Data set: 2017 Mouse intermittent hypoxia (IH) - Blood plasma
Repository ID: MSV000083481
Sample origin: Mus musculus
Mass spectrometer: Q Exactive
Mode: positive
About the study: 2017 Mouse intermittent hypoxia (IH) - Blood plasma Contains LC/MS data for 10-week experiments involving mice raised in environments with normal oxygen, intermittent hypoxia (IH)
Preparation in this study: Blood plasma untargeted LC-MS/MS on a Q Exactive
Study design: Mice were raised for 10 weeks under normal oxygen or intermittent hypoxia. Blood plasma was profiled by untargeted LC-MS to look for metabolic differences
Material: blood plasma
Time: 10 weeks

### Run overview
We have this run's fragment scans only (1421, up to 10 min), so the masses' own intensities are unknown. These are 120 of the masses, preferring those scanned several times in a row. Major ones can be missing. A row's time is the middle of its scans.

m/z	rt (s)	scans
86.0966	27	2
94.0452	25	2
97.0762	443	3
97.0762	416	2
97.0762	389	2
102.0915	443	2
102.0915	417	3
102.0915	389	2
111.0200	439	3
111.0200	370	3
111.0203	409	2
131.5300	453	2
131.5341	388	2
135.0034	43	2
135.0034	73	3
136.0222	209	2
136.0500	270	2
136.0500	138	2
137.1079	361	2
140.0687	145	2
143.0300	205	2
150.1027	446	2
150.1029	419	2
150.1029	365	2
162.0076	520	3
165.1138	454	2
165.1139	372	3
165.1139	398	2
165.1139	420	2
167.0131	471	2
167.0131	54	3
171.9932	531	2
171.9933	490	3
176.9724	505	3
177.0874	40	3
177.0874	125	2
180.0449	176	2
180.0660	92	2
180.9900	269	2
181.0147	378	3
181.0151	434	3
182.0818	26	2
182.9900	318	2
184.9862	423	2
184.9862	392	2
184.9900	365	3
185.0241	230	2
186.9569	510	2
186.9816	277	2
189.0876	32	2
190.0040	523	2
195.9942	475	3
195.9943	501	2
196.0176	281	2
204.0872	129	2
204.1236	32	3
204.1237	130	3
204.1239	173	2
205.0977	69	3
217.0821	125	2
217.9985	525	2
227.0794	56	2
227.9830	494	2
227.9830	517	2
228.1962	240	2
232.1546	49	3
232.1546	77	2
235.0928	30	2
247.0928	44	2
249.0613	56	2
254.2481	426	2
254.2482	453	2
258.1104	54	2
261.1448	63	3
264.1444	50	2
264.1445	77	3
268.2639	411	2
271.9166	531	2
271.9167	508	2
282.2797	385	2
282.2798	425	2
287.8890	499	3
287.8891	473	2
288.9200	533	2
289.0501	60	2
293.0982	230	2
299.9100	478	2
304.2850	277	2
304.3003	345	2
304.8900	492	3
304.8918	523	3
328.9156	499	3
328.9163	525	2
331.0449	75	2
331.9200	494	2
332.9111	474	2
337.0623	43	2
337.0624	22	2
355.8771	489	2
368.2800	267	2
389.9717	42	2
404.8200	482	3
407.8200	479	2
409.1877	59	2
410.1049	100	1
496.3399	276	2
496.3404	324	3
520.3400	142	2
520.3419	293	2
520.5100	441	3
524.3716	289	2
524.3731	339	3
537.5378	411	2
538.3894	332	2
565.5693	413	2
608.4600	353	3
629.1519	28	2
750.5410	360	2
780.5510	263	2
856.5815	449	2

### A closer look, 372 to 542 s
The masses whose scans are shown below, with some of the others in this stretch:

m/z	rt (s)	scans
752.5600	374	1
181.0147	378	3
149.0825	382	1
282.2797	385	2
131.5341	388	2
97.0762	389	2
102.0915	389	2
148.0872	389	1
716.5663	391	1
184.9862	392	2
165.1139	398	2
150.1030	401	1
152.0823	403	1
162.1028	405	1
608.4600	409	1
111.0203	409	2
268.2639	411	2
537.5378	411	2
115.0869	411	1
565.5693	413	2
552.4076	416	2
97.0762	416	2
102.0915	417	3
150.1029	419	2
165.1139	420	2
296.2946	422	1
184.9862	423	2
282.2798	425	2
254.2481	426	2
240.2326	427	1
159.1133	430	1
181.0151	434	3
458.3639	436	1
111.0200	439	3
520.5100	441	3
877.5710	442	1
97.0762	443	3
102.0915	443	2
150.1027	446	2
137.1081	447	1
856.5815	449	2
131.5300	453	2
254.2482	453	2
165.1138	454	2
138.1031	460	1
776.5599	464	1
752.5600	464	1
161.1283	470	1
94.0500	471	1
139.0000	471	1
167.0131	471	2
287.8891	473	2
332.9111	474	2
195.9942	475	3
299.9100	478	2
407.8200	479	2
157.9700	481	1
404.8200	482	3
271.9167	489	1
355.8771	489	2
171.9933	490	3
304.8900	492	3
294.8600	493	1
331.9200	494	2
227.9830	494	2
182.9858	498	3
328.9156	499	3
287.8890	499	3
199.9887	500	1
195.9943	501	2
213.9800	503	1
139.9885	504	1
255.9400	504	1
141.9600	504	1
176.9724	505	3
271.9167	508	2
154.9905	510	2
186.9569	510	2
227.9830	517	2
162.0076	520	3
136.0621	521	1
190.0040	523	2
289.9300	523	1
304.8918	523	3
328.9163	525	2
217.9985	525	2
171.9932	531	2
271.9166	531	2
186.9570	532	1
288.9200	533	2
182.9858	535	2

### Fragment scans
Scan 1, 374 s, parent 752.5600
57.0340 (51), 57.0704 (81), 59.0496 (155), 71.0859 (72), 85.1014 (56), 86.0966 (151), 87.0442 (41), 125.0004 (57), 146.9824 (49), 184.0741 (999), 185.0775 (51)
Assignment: C43H79NO7P+; most likely C43H78NO7P as [M+H]+. No structure assigned. Estimated probability 0.93.
Peaks:
  57.0340 C3H5O+
  57.0704 C4H9+
  59.0496 C3H7O+
  71.0859 C5H11+
  85.1014 C6H13+
  86.0966 C5H12N+
  87.0442 C4H7O2+
  125.0004 C2H6O4P+
  184.0741 C5H15NO4P+

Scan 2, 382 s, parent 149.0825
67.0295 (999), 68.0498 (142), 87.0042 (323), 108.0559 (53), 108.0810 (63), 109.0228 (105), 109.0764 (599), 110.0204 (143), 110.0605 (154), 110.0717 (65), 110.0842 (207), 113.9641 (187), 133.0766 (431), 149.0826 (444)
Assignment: The ion is C7H9N4+. Estimated probability 0.99.
Peaks:
  67.0295 C3H3N2+ loss of C4H6N2
  68.0498 C4H6N+ loss of C3H3N3
  108.0559 C5H6N3+ loss of C2H3N
  109.0764 C6H9N2+ loss of CN2
  110.0717 C5H8N3+ loss of C2HN
  149.0826 C7H9N4+ precursor
Candidates for C7H8N4 [M+H]+, with the chance of each:
  0.07 (2,6-dimethylpyrimidin-4-yl)cyanamide, Cc1cc(NC#N)nc(C)n1
  0.03 5,7-dimethyl-[1,2,4]triazolo[1,5-a]pyrimidine, Cc1cc(C)n2ncnc2n1
  0.90 other

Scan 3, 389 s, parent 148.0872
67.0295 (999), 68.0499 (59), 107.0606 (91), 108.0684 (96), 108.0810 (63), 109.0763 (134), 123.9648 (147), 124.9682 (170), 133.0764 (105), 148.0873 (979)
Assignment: The ion is C8H10N3+. Estimated probability 0.92.
Peaks:
  67.0295 C3H3N2+ loss of C5H7N
  68.0499 C4H6N+ loss of C4H4N2
  107.0606 C6H7N2+ loss of C2H3N
  108.0810 C7H10N+ loss of CN2
  109.0763 C6H9N2+ loss of C2HN
  148.0873 C8H10N3+ precursor

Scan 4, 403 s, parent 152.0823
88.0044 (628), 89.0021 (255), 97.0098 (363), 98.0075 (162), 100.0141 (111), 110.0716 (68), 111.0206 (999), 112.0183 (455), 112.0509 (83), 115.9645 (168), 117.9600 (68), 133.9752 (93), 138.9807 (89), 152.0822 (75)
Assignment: Best ion formula, uncertain: C7H10N3O+. Possibly formed in the source. Some main peaks are unassigned, so the spectrum may be mixed.

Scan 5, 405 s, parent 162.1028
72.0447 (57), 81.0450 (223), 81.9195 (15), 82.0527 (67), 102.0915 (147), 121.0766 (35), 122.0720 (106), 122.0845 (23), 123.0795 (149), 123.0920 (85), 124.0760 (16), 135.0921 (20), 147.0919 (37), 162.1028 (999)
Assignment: The ion is C9H12N3+. Estimated probability 0.98.
Peaks:
  81.0450 C4H5N2+ loss of C5H7N
  121.0766 C7H9N2+ loss of C2H3N
  122.0720 C6H8N3+ loss of C3H4
  122.0845 C7H10N2+•
  123.0795 C6H9N3+•
  123.0920 C7H11N2+ loss of C2HN
  135.0921 C8H11N2+ loss of HCN
  162.1028 C9H12N3+ precursor

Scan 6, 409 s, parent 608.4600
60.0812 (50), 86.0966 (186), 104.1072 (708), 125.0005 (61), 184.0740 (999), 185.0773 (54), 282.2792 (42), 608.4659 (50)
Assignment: By mass alone: 104.1072 C5H14NO+, 86.0966 C5H12N+.

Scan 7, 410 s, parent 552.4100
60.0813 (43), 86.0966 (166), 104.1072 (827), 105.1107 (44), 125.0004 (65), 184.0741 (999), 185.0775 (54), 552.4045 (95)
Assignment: By mass alone: 104.1072 C5H14NO+, 86.0966 C5H12N+.

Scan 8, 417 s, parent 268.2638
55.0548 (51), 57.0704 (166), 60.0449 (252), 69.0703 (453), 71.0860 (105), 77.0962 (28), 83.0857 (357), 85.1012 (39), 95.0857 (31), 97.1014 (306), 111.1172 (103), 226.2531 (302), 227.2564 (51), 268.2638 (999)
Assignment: Best ion formula, uncertain: C17H34NO+. Estimated probability 0.88.
Peaks:
  55.0548 C4H7+
  57.0704 C4H9+
  60.0449 C2H6NO+
  69.0703 C5H9+ loss of C12H25NO
  71.0860 C5H11+ loss of C12H23NO
  83.0857 C6H11+ loss of C11H23NO
  85.1012 C6H13+ loss of C11H21NO
  95.0857 C7H11+ loss of C10H23NO
  97.1014 C7H13+ loss of C10H21NO
  111.1172 C8H15+ loss of C9H19NO
  226.2531 C15H32N+ loss of C2H2O
  268.2638 C17H34NO+ precursor

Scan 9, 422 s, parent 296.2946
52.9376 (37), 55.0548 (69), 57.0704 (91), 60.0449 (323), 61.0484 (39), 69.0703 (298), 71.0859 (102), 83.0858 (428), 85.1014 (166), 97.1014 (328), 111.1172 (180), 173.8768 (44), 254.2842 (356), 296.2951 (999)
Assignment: The ion is C19H38NO+. Estimated probability 1.00.
Peaks:
  55.0548 C4H7+
  57.0704 C4H9+
  60.0449 C2H6NO+
  69.0703 C5H9+
  71.0859 C5H11+
  83.0858 C6H11+
  85.1014 C6H13+
  97.1014 C7H13+ loss of C12H25NO
  111.1172 C8H15+ loss of C11H23NO
  254.2842 C17H36N+ loss of C2H2O
  296.2951 C19H38NO+ precursor

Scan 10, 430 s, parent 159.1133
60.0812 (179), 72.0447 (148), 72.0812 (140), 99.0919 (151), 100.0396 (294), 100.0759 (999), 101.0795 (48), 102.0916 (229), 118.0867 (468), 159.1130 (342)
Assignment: Best ion formula, uncertain: C7H15N2O2+. Estimated probability 0.87.
Peaks:
  60.0812 C3H10N+ loss of C4H5NO2
  72.0447 C3H6NO+ loss of C4H9NO
  72.0812 C4H10N+ loss of C3H5NO2
  99.0919 C5H11N2+ loss of C2H4O2
  100.0396 C4H6NO2+ loss of C3H9N
  100.0759 C5H10NO+ loss of C2H5NO
  102.0916 C5H12NO+ loss of C2H3NO
  118.0867 C5H12NO2+ loss of C2H3N
  159.1130 C7H15N2O2+ precursor

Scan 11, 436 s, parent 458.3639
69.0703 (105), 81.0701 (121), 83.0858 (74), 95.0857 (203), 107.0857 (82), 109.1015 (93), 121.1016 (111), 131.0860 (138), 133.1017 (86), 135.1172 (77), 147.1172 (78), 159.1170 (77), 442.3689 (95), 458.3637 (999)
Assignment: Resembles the [M+H-H2O]+ spectrum of cholestan-6-oxo-3,5-diol (LMST01010126) (CC(C)CCCC(C)C1CCC2C3CC(=O)C4(O)CC(O)CCC4(C)C3CCC12C, m/z 401.3414); the precursor differs by +C2H3NO. That gives C29H48NO3+. The link is tentative.
Peaks:
  69.0703 C5H9+
  81.0701 C6H9+
  83.0858 C6H11+
  95.0857 C7H11+
  107.0857 C8H11+
  109.1015 C8H13+
  121.1016 C9H13+
  131.0860 C10H11+
  133.1017 C10H13+
  135.1172 C10H15+
  147.1172 C11H15+
  159.1170 C12H15+
  458.3637 C29H48NO3+ precursor

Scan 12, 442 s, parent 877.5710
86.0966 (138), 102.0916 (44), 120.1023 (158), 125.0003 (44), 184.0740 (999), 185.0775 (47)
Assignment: By mass alone: 120.1023 C5H14NO2+, 86.0966 C5H12N+.

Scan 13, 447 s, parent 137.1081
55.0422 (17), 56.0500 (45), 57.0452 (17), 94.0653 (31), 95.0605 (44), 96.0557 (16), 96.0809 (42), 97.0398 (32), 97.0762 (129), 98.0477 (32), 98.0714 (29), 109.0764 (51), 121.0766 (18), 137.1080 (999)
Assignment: The ion is C8H13N2+. Estimated probability 0.91.
Peaks:
  56.0500 C3H6N+ loss of C5H7N
  57.0452 C2H5N2+ loss of C6H8
  94.0653 C6H8N+ loss of C2H5N
  95.0605 C5H7N2+ loss of C3H6
  96.0809 C6H10N+ loss of C2H3N
  97.0762 C5H9N2+ loss of C3H4
  109.0764 C6H9N2+ loss of C2H4
  121.0766 C7H9N2+ loss of CH4
  137.1080 C8H13N2+ precursor

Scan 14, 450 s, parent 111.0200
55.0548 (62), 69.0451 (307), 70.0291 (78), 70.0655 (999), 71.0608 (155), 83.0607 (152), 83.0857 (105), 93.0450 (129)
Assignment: Unknown.

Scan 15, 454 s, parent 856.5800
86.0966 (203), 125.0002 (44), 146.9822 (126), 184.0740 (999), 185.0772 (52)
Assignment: Lipid PC 42:9 (C50H82NO8P, [M+H]+); chains and positions are not fixed. Estimated probability 0.97.
Peaks:
  86.0966 C5H12N+
  125.0002 C2H6O4P+
  184.0740 C5H15NO4P+

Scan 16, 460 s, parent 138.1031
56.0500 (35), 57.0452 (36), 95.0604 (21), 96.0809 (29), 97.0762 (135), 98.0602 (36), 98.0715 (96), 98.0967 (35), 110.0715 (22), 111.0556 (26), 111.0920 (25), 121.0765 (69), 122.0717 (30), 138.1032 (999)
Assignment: The ion is C7H12N3+. Estimated probability 0.92.
Peaks:
  56.0500 C3H6N+ loss of C4H6N2
  57.0452 C2H5N2+ loss of C5H7N
  95.0604 C5H7N2+ loss of C2H5N
  96.0809 C6H10N+ loss of CH2N2
  97.0762 C5H9N2+ loss of C2H3N
  98.0715 C4H8N3+ loss of C3H4
  98.0967 C6H12N+ loss of CN2
  110.0715 C5H8N3+ loss of C2H4
  111.0920 C6H11N2+ loss of HCN
  121.0765 C7H9N2+ loss of NH3
  122.0717 C6H8N3+ loss of CH4
  138.1032 C7H12N3+ precursor

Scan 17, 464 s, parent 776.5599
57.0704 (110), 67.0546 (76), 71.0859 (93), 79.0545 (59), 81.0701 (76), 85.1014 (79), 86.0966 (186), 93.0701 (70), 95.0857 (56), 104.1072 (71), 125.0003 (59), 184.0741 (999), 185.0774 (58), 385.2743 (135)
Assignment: The ion is C45H79NO7P+. Estimated probability 0.98. Likely class: Glycerophospholipids.
Peaks:
  57.0704 C4H9+
  67.0546 C5H7+
  71.0859 C5H11+
  79.0545 C6H7+
  81.0701 C6H9+
  85.1014 C6H13+
  86.0966 C5H12N+
  93.0701 C7H9+
  95.0857 C7H11+
  104.1072 C5H14NO+
  125.0003 C2H6O4P+
  184.0741 C5H15NO4P+

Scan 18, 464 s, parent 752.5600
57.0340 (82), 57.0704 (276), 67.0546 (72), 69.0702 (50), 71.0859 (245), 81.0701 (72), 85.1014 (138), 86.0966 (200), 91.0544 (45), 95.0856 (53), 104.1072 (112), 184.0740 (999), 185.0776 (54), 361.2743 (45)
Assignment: Best ion formula, uncertain: C43H79NO7P+. Estimated probability 0.77.
Peaks:
  57.0340 C3H5O+
  57.0704 C4H9+
  67.0546 C5H7+
  69.0702 C5H9+
  71.0859 C5H11+
  81.0701 C6H9+
  85.1014 C6H13+
  86.0966 C5H12N+
  91.0544 C7H7+
  95.0856 C7H11+
  104.1072 C5H14NO+
  184.0740 C5H15NO4P+
  361.2743 C23H37O3+

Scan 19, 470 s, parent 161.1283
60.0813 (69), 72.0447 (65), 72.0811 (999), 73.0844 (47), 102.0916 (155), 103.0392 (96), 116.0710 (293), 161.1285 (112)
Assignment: The ion is C7H17N2O2+. Estimated probability 0.98.
Peaks:
  60.0813 C3H10N+ loss of C4H7NO2
  72.0447 C3H6NO+ loss of C4H11NO
  72.0811 C4H10N+ loss of C3H7NO2
  102.0916 C5H12NO+ loss of C2H5NO
  116.0710 C5H10NO2+ loss of C2H7N
  161.1285 C7H17N2O2+ precursor

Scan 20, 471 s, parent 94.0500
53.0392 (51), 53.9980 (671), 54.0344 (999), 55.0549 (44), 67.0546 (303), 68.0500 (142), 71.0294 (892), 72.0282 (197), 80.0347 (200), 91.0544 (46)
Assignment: Best ion formula, uncertain: C2H8NO3+. This ion alone may not settle the call.

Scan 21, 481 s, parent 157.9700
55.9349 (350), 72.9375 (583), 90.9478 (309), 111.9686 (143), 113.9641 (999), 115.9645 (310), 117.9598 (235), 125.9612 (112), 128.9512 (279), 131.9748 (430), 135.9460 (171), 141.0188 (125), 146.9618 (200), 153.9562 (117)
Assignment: Reads as inorganic or metal-containing ion. Estimated probability 0.80.

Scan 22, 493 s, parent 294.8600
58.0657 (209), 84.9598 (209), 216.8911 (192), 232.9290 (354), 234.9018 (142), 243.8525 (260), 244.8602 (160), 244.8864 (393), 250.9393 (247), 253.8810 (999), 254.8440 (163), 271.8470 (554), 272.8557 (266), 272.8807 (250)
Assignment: Reads as inorganic or metal-containing ion. Estimated probability 0.80.

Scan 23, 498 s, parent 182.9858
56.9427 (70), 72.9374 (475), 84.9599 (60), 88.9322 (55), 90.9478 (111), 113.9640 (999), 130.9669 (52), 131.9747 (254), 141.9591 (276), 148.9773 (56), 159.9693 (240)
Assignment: Reads as inorganic or metal-containing ion. Estimated probability 0.80.

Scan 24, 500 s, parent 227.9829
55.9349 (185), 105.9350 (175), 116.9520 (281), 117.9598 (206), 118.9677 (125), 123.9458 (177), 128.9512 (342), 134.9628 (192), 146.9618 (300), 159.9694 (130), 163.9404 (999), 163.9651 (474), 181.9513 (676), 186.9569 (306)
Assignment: Reads as inorganic or metal-containing ion. Estimated probability 0.80.

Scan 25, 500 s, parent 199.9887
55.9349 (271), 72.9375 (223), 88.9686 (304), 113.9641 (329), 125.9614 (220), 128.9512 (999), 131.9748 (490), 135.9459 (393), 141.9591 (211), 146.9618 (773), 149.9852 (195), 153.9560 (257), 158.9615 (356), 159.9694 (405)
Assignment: Reads as inorganic or metal-containing ion. Estimated probability 0.80.

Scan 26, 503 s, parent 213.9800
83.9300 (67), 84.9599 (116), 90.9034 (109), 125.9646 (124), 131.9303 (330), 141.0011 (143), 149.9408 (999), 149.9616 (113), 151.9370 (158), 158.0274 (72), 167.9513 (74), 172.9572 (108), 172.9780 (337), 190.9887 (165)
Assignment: Reads as inorganic or metal-containing ion. Estimated probability 0.80.

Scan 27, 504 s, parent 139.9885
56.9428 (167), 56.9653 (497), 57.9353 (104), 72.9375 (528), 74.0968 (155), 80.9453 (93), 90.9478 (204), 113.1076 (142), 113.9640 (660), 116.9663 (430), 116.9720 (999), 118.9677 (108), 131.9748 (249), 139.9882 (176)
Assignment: Reads as inorganic or metal-containing ion. Estimated probability 0.80.

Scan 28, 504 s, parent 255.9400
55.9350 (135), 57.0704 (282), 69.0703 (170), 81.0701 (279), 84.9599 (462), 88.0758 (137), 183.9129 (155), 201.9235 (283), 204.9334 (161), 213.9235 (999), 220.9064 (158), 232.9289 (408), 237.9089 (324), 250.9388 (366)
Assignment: Unknown.

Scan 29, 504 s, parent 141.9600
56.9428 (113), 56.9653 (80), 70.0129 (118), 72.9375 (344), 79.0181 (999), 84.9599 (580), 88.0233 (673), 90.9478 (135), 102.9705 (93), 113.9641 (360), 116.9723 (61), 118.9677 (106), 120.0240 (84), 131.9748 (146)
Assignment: Reads as inorganic or metal-containing ion. Estimated probability 0.80.

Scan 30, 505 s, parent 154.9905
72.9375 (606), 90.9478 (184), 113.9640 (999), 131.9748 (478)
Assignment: Reads as inorganic or metal-containing ion. Estimated probability 0.80.

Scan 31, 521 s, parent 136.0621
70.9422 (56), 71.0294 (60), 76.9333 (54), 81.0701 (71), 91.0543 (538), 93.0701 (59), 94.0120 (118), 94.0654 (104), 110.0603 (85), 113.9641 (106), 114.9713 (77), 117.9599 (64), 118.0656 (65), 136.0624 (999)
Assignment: Best ion formula, uncertain: C5H6N5+.

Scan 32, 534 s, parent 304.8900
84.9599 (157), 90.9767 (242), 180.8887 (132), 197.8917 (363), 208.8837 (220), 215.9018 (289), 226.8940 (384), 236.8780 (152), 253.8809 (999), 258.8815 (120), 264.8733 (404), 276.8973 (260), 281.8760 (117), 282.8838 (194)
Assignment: Reads as inorganic or metal-containing ion. Estimated probability 0.80.

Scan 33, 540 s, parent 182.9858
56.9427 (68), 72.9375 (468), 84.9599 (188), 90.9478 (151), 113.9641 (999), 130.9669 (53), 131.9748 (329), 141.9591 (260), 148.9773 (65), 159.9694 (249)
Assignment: Reads as inorganic or metal-containing ion. Estimated probability 0.80.

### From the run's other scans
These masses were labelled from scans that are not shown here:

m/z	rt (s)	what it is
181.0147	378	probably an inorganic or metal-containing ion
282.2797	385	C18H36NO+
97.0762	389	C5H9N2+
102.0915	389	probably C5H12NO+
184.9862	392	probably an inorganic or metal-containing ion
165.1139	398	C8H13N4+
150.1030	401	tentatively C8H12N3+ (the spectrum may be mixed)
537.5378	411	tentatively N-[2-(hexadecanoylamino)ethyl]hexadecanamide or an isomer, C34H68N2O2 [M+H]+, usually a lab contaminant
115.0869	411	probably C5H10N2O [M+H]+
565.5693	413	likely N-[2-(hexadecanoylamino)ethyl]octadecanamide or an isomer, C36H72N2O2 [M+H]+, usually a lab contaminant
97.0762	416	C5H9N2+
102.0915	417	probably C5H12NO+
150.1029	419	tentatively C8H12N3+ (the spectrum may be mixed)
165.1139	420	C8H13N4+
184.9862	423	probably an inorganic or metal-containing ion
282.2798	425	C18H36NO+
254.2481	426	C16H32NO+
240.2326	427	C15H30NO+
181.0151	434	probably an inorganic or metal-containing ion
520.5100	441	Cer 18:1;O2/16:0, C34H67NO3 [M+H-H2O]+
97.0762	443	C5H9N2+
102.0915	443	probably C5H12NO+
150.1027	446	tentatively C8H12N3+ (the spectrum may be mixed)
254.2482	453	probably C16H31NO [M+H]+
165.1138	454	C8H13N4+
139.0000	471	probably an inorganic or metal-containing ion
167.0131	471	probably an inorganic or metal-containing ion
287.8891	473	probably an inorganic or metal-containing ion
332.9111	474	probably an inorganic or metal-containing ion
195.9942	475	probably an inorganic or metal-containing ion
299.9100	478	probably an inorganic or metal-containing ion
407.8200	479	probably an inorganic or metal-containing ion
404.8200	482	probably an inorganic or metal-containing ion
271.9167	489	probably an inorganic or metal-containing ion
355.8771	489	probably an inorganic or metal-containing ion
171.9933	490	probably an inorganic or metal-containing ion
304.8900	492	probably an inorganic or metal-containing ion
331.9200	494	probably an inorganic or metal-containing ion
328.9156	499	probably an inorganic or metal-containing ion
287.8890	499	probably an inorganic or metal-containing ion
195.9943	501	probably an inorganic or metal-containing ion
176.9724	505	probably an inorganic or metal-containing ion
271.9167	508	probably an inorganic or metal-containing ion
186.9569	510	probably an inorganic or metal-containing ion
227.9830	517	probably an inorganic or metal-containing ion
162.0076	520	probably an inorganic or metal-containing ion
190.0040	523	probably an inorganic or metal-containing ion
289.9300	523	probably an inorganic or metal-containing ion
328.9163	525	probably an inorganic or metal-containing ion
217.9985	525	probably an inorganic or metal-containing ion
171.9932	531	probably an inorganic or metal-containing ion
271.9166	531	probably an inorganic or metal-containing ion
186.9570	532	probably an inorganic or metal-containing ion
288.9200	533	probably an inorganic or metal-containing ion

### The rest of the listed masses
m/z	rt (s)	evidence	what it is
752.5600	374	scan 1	probably C43H78NO7P [M+H]+
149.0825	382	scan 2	C7H9N4+
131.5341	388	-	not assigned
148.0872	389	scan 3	C8H10N3+
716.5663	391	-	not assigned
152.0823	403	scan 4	tentatively C7H10N3O+ (the spectrum may be mixed)
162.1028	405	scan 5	C9H12N3+
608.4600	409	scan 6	not assigned
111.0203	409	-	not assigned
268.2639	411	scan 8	tentatively C17H34NO+
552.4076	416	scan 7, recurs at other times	not assigned (perhaps background, or a peak's tail)
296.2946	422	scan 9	C19H38NO+
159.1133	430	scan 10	tentatively C7H15N2O2+
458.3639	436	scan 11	C29H48NO3+
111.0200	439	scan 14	not assigned
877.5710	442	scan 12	not assigned
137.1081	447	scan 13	C8H13N2+
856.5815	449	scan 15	PC 42:9, C50H82NO8P [M+H]+
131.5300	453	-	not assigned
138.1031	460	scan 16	C7H12N3+
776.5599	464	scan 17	C45H79NO7P+
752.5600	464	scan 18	tentatively C43H79NO7P+
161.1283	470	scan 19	C7H17N2O2+
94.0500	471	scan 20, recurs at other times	tentatively C2H8NO3+ (perhaps background, or a peak's tail)
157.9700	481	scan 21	probably an inorganic or metal-containing ion
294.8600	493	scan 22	probably an inorganic or metal-containing ion
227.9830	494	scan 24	probably an inorganic or metal-containing ion
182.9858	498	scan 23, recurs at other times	probably an inorganic or metal-containing ion (perhaps background, or a peak's tail)
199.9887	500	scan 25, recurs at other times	probably an inorganic or metal-containing ion (perhaps background, or a peak's tail)
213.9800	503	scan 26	probably an inorganic or metal-containing ion
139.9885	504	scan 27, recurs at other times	probably an inorganic or metal-containing ion (perhaps background, or a peak's tail)
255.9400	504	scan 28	not assigned
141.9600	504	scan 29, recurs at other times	probably an inorganic or metal-containing ion (perhaps background, or a peak's tail)
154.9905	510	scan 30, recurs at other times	probably an inorganic or metal-containing ion (perhaps background, or a peak's tail)
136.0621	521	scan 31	tentatively C5H6N5+
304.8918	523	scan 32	probably an inorganic or metal-containing ion
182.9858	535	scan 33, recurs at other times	probably an inorganic or metal-containing ion (perhaps background, or a peak's tail)